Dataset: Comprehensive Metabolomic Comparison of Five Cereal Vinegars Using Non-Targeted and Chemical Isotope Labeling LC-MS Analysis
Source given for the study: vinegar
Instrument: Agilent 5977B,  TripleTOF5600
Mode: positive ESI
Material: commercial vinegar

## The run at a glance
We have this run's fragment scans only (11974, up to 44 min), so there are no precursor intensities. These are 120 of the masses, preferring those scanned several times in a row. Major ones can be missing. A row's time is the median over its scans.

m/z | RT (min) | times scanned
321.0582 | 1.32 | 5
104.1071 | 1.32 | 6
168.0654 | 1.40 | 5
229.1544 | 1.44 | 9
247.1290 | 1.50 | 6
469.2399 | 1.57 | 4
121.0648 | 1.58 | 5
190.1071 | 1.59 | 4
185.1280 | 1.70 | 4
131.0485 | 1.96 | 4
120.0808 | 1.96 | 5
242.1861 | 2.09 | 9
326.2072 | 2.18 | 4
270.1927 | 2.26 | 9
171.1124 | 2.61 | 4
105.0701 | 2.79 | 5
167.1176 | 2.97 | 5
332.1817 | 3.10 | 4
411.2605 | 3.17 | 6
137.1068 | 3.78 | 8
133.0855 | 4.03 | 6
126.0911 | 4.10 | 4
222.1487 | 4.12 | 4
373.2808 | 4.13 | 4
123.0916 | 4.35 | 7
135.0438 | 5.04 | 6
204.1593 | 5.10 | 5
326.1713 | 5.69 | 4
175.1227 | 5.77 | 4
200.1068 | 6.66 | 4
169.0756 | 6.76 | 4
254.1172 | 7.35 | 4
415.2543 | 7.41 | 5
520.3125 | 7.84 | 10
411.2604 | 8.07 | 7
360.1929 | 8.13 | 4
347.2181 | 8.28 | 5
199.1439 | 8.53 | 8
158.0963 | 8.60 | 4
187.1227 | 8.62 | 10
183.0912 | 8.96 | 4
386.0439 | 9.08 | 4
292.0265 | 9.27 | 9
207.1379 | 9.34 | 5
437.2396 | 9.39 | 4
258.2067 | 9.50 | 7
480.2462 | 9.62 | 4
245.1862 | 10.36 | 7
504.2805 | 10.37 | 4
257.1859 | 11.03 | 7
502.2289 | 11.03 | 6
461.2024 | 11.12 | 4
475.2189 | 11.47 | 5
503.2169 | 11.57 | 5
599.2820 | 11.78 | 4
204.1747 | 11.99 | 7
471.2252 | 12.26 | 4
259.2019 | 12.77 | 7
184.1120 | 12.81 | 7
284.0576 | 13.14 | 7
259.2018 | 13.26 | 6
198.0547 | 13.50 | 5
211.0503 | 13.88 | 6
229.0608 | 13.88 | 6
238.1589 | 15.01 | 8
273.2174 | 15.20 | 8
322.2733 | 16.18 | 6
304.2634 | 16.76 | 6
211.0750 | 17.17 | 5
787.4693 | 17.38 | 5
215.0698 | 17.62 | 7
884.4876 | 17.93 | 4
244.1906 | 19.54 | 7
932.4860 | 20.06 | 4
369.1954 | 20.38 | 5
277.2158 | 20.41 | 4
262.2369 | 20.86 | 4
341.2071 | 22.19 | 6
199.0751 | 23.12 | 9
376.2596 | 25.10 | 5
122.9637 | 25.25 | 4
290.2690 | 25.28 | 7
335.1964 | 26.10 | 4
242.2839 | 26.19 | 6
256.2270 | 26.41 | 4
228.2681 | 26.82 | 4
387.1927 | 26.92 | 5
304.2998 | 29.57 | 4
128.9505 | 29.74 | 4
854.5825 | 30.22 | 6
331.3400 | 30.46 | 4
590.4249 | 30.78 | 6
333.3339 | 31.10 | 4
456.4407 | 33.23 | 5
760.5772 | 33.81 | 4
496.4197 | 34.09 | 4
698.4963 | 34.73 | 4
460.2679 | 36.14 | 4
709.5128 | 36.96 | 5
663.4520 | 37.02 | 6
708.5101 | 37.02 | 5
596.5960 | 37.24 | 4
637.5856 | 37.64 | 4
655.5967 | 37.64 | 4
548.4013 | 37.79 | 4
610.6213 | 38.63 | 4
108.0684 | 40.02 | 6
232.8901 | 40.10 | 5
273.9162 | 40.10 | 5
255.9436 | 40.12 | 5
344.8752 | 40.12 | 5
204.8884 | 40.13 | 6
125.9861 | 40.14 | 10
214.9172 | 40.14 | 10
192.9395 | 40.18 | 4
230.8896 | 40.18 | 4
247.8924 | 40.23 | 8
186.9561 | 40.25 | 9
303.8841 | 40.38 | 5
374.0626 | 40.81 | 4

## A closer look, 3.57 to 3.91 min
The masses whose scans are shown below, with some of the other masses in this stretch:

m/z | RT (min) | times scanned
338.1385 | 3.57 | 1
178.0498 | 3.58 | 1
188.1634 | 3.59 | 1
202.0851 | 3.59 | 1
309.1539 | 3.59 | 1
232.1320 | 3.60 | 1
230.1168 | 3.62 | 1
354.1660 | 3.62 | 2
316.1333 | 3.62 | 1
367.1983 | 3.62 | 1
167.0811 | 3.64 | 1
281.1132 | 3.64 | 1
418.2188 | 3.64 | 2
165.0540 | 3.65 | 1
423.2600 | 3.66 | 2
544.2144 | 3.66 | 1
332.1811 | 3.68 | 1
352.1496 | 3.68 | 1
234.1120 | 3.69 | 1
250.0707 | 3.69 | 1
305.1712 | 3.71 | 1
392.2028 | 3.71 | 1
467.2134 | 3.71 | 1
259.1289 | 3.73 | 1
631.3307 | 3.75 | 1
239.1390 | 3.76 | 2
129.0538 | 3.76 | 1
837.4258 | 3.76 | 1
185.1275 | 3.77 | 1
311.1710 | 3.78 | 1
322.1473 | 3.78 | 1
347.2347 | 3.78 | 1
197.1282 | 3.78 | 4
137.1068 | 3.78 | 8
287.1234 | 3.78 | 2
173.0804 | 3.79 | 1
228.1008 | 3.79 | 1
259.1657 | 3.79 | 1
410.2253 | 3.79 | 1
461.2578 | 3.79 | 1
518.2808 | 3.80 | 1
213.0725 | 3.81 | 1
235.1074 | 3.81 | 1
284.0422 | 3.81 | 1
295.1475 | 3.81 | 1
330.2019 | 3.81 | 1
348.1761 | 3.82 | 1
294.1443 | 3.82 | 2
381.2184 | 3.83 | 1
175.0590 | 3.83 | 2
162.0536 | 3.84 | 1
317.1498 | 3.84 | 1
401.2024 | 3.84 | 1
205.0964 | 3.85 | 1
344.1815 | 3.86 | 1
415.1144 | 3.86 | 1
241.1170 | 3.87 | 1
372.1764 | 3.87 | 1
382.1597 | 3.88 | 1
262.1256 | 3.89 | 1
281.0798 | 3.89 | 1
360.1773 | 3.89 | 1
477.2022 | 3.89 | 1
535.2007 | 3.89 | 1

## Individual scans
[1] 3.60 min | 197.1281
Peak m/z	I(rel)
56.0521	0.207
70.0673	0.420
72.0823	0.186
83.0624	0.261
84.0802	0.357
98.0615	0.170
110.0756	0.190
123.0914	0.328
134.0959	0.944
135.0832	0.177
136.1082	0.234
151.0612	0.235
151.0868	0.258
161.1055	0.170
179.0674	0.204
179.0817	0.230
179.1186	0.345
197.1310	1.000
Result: Losses from the precursor: H2O to 179.1186, C2H6O to 151.0868. Small ions: 123.0914 C7H11N2+, 84.0802 C5H10N+. No confident formula. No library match.

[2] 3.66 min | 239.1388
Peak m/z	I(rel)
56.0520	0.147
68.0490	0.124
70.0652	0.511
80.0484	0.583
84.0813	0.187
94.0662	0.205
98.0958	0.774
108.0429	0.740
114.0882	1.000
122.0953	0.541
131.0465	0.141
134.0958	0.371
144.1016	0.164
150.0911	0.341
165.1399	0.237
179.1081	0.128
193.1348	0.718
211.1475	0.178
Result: Losses from the precursor: CH2O2 to 193.1348, C2H2O3 to 165.1399. Small ions: 165.1399 C10H17N2+, 98.0958 C6H12N+, 94.0662 C6H8N+, 84.0813 C5H10N+, 70.0652 C4H8N+. No confident formula. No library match.

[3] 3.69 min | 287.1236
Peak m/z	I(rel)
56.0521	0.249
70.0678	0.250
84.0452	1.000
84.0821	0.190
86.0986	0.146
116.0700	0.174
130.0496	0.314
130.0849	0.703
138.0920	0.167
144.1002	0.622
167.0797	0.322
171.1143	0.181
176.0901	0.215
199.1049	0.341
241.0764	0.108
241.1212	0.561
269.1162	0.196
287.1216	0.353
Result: Losses from the precursor: C8H13NO5 to 84.0452. Best ion formula, uncertain: C12H19N2O6+. This scan alone may not settle the call.

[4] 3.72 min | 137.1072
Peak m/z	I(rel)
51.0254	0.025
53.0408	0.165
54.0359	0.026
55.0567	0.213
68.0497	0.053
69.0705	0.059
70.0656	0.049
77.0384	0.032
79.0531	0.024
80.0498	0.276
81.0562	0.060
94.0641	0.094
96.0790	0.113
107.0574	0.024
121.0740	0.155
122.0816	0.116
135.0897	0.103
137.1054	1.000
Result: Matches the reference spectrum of 2,3,5,6-Tetramethylpyrazine. Formula C8H12N2, ion [M+H]+, structure Cc1nc(C)c(C)nc1C.

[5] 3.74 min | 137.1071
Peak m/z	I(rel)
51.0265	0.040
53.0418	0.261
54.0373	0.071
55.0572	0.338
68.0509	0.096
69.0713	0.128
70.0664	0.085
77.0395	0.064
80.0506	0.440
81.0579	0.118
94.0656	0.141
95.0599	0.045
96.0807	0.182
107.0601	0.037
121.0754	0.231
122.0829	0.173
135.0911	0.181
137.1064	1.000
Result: Composition C8H13N2+; not identified further. (p = 1.00)

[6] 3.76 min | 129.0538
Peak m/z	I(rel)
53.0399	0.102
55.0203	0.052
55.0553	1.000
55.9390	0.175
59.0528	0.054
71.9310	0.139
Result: C6H9O3+; most likely C6H8O3 as [M+H]+. No structure assigned. (p = 0.86)

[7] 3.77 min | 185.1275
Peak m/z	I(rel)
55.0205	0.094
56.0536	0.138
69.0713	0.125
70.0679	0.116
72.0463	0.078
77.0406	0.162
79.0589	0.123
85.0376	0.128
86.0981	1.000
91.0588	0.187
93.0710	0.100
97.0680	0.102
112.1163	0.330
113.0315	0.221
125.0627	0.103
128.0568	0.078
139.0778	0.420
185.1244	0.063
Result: Best ion formula, uncertain: C9H17N2O2+. This spectrum alone may not be enough to confirm it. Much of the strong signal is not assigned to this ion.

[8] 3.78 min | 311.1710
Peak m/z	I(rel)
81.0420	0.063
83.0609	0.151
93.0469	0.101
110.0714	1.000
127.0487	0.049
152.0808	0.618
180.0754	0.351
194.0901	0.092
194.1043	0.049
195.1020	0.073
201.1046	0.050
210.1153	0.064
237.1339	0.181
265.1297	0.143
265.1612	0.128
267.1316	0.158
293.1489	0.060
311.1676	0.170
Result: Composition C14H23N4O4+; not identified further. This ion alone may not settle the call. (p = 0.93)

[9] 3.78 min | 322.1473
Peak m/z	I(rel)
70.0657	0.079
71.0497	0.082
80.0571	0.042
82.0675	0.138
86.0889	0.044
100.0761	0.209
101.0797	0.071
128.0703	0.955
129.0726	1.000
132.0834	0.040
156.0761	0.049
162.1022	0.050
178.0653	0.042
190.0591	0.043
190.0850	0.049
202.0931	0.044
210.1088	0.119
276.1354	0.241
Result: Best ion formula, uncertain: C16H21N2O5+. The selected precursor is its M+1 isotope peak.

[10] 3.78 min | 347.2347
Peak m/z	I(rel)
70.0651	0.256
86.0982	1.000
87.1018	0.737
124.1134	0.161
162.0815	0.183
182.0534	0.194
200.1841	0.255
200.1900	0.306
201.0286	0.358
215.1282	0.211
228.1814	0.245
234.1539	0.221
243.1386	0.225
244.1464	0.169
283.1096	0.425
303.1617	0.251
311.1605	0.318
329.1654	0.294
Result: Small ions: 124.1134 C8H14N+, 70.0651 C4H8N+. No confident formula. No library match.

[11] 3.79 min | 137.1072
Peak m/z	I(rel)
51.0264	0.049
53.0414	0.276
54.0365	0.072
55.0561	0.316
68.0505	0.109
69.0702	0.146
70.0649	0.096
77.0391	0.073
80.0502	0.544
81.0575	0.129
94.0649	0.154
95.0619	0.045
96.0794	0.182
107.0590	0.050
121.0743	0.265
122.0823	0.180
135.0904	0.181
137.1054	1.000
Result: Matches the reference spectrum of 2,3,5,6-Tetramethylpyrazine. Formula C8H12N2, ion [M+H]+, structure Cc1nc(C)c(C)nc1C.

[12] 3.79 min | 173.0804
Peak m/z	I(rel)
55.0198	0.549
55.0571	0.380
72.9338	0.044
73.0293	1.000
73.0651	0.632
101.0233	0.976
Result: Fragments: 101.0233 C4H5O3+, 73.0651 C4H9O+, 73.0293 C3H5O2+. Best ion formula, uncertain: C8H13O4+. (p = 0.69).
Candidates for C8H12O4 [M+H]+, with the chance of each:
2,3-dimethyl-1,4-dioxocane-5,8-dione, CC1OC(=O)CCC(=O)OC1C (0.11)
3-methyl-1,5-dioxonane-6,9-dione, CC1COC(=O)CCC(=O)OC1 (0.07)
1,6-dioxecane-2,5-dione, O=C1CCC(=O)OCCCCO1 (0.04)
something else (0.78)

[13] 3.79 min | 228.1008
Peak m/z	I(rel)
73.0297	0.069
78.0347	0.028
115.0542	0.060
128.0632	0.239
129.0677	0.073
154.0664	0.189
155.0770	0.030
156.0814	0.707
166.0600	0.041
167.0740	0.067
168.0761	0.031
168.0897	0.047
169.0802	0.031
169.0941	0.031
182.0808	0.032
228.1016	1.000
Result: Composition C14H14NO2+; not identified further. (p = 1.00).
Candidates for C14H14NO2 [M]+, with the chance of each:
2-(3-phenylpyridin-1-ium-1-yl)propanoic acid, CC(C(=O)O)[n+]1cccc(-c2ccccc2)c1 (0.18)
CC(C(=O)O)[n+]1ccc(-c2ccccc2)cc1 (in silico) (0.07)
3-(4-phenylpyridin-1-ium-1-yl)propanoic acid, O=C(O)CC[n+]1ccc(-c2ccccc2)cc1 (0.07)
something else (0.68)

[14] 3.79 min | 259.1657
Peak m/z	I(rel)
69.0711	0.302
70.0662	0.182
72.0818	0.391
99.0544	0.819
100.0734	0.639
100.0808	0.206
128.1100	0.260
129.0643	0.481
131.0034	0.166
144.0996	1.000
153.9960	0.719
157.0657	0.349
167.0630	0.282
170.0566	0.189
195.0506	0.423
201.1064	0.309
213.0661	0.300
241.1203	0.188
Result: Small ions: 72.0818 C4H10N+, 70.0662 C4H8N+. No confident formula. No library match.

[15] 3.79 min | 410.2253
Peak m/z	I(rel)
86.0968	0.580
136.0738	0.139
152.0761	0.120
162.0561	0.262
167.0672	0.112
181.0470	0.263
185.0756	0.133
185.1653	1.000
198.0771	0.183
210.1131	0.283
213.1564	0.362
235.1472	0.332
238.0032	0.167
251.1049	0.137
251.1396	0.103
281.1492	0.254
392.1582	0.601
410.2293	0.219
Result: Small ions: 86.0968 C5H12N+. No confident formula. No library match.

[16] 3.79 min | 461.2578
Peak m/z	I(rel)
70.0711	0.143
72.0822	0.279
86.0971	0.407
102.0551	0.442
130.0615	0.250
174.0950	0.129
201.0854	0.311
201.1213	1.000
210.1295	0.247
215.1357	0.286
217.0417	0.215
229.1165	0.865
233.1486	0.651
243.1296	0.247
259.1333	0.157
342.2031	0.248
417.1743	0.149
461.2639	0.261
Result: Small ions: 102.0551 C4H8NO2+, 86.0971 C5H12N+. No confident formula. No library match.

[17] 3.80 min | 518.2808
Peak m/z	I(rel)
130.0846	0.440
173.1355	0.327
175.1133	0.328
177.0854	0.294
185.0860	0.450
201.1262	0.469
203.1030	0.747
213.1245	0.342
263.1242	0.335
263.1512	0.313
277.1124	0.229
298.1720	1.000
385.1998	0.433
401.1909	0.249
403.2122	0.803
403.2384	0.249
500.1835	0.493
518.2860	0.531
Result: No confident formula. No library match.

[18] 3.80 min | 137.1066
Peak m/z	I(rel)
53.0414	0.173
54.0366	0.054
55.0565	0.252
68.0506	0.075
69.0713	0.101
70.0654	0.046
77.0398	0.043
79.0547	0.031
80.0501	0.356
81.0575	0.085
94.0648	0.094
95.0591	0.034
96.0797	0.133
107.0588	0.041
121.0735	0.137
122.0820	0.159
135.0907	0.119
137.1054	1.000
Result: Peaks explained: 94.0648 C6H8N+, 80.0501 C5H6N+, 79.0547 C6H7+, 77.0398 C6H5+, 70.0654 C4H8N+, 68.0506 C4H6N+. Neutral formula C8H12N2 ([M+H]+); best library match 2,3,5,6-Tetramethylpyrazine, SMILES Cc1nc(C)c(C)nc1C.

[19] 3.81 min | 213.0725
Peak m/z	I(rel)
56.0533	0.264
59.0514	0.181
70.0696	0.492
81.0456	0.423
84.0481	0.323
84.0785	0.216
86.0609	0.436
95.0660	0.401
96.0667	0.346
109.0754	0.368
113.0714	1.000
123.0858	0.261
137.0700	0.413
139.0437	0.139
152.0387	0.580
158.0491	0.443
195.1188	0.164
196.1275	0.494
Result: No confident formula. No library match.

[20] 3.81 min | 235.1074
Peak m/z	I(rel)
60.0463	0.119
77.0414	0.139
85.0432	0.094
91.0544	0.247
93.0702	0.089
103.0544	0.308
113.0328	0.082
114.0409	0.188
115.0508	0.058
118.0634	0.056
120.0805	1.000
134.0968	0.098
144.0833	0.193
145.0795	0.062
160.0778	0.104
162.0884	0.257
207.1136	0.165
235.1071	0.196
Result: C12H15N2O3+; most likely C12H14N2O3 as [M+H]+. No structure assigned. (p = 0.90).
Candidates for C12H14N2O3 [M+H]+, with the chance of each:
CYCLO(-PHE-SER), O=C1NC(Cc2ccccc2)C(=O)NC1CO (0.43)
6-benzyl-3-hydroxy-3-methylpiperazine-2,5-dione, CC1(O)NC(=O)C(Cc2ccccc2)NC1=O (0.06)
NC(CO)C1=NC(Cc2ccccc2)C(=O)O1 (in silico) (0.03)
something else (0.48)

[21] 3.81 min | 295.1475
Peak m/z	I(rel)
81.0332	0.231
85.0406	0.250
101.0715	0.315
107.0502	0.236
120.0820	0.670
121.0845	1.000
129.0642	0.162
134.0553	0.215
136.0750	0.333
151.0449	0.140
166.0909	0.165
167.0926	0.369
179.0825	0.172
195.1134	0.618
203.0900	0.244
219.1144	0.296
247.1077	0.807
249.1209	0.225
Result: [M+H]+ of C14H19N3O4; a weak lead is Ala-Gly-Phe, CC(N)C(=O)NCC(=O)NC(Cc1ccccc1)C(=O)O or something close to it. The selected precursor is its M+1 isotope peak. (p = 0.54)

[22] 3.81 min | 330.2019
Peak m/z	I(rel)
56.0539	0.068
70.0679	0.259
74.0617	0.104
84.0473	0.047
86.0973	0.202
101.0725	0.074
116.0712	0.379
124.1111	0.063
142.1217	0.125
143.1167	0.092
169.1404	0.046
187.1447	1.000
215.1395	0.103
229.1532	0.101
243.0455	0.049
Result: Best ion formula, uncertain: C15H28N3O5+. This spectrum alone may not be enough to confirm it. (p = 0.69)

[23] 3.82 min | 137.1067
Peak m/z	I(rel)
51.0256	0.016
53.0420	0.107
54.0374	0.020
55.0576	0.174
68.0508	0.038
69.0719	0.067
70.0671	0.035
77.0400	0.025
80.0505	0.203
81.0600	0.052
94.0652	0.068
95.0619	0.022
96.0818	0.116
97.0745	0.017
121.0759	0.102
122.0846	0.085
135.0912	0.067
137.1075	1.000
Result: Level 2: 2,3,5,6-Tetramethylpyrazine | C8H12N2 | [M+H]+ | c1(C)nc(C)c(C)nc1C

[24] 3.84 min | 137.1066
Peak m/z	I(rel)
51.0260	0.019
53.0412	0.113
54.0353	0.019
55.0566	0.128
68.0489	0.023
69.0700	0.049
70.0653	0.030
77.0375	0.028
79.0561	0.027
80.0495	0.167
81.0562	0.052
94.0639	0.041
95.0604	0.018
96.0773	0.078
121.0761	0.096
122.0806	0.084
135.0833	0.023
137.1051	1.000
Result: [M+H]+ of 2,3,5,6-Tetramethylpyrazine (C8H12N2); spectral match. Cc1nc(C)c(C)nc1C A positional isomer or stereoisomer could give the same spectrum.

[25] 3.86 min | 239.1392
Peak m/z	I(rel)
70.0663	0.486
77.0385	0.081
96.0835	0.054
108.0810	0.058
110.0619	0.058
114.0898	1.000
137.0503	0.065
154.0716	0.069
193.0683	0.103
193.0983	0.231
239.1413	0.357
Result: Losses from the precursor: C2H6O to 193.0983. Composition C12H19N2O3+; not identified further. This scan alone may not settle the call. Much of the strong signal is not assigned to this ion.

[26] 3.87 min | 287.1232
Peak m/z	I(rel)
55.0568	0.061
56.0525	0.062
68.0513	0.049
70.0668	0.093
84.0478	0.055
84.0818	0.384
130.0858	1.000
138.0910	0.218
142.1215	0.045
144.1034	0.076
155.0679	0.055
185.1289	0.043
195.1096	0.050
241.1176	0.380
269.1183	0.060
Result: Losses from the precursor: CH2O2 to 241.1176. Assigned product ions: 241.1176 C11H17N2O4+, 130.0858 C6H12NO2+, 84.0818 C5H10N+. C12H19N2O6+; most likely C12H18N2O6 as [M+H]+. No structure assigned. (p = 0.73)

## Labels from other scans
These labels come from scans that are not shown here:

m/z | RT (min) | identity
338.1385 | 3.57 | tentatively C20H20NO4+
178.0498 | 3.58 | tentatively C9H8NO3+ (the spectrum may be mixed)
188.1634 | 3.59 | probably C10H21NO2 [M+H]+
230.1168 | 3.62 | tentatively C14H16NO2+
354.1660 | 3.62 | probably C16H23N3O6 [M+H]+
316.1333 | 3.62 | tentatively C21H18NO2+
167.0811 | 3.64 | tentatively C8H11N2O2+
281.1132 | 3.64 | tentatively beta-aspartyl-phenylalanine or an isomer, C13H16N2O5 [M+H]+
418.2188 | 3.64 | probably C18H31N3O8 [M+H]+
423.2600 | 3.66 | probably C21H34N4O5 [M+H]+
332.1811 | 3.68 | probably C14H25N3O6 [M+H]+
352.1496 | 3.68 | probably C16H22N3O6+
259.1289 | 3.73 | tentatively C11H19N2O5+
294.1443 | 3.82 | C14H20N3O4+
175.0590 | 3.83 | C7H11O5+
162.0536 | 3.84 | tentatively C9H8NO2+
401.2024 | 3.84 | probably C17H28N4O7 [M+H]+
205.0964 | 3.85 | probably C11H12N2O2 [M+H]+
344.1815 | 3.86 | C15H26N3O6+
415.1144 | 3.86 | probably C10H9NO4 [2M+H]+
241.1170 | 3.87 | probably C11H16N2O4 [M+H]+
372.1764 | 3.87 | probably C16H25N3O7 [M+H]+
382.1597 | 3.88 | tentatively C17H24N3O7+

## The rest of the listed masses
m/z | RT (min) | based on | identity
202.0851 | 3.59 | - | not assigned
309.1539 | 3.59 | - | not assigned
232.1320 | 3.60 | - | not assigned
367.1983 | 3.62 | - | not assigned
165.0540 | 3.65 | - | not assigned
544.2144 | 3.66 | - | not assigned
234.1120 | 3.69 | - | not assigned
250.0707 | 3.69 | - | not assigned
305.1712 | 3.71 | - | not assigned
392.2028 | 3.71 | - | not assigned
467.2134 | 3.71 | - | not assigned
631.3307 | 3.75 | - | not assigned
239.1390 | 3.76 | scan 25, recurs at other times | probably C12H19N2O3+ (the spectrum may be mixed) (perhaps background, or a peak's tail)
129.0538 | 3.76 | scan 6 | probably C6H8O3 [M+H]+
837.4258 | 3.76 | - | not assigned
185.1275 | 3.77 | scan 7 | tentatively C9H17N2O2+ (the spectrum may be mixed)
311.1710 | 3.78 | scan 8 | probably C14H23N4O4+
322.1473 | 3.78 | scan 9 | perhaps an isotope peak of C16H21N2O5+
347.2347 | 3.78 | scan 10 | not assigned
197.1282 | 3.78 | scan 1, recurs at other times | not assigned (perhaps background, or a peak's tail)
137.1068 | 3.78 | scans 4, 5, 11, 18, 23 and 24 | putatively 2,3,5,6-Tetramethylpyrazine, C8H12N2 [M+H]+
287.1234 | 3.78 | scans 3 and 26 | probably C12H18N2O6 [M+H]+
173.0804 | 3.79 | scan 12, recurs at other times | tentatively C8H13O4+ (perhaps background, or a peak's tail)
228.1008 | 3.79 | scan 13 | C14H14NO2+
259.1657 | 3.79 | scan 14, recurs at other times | not assigned (perhaps background, or a peak's tail)
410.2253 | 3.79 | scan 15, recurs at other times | not assigned (perhaps background, or a peak's tail)
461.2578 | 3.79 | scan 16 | not assigned
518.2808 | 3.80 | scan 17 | not assigned
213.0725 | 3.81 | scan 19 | not assigned
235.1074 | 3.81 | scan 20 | probably C12H14N2O3 [M+H]+
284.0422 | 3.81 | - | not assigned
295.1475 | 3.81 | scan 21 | perhaps an isotope peak of C14H20N3O4+
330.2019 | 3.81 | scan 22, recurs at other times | tentatively C15H28N3O5+ (perhaps background, or a peak's tail)
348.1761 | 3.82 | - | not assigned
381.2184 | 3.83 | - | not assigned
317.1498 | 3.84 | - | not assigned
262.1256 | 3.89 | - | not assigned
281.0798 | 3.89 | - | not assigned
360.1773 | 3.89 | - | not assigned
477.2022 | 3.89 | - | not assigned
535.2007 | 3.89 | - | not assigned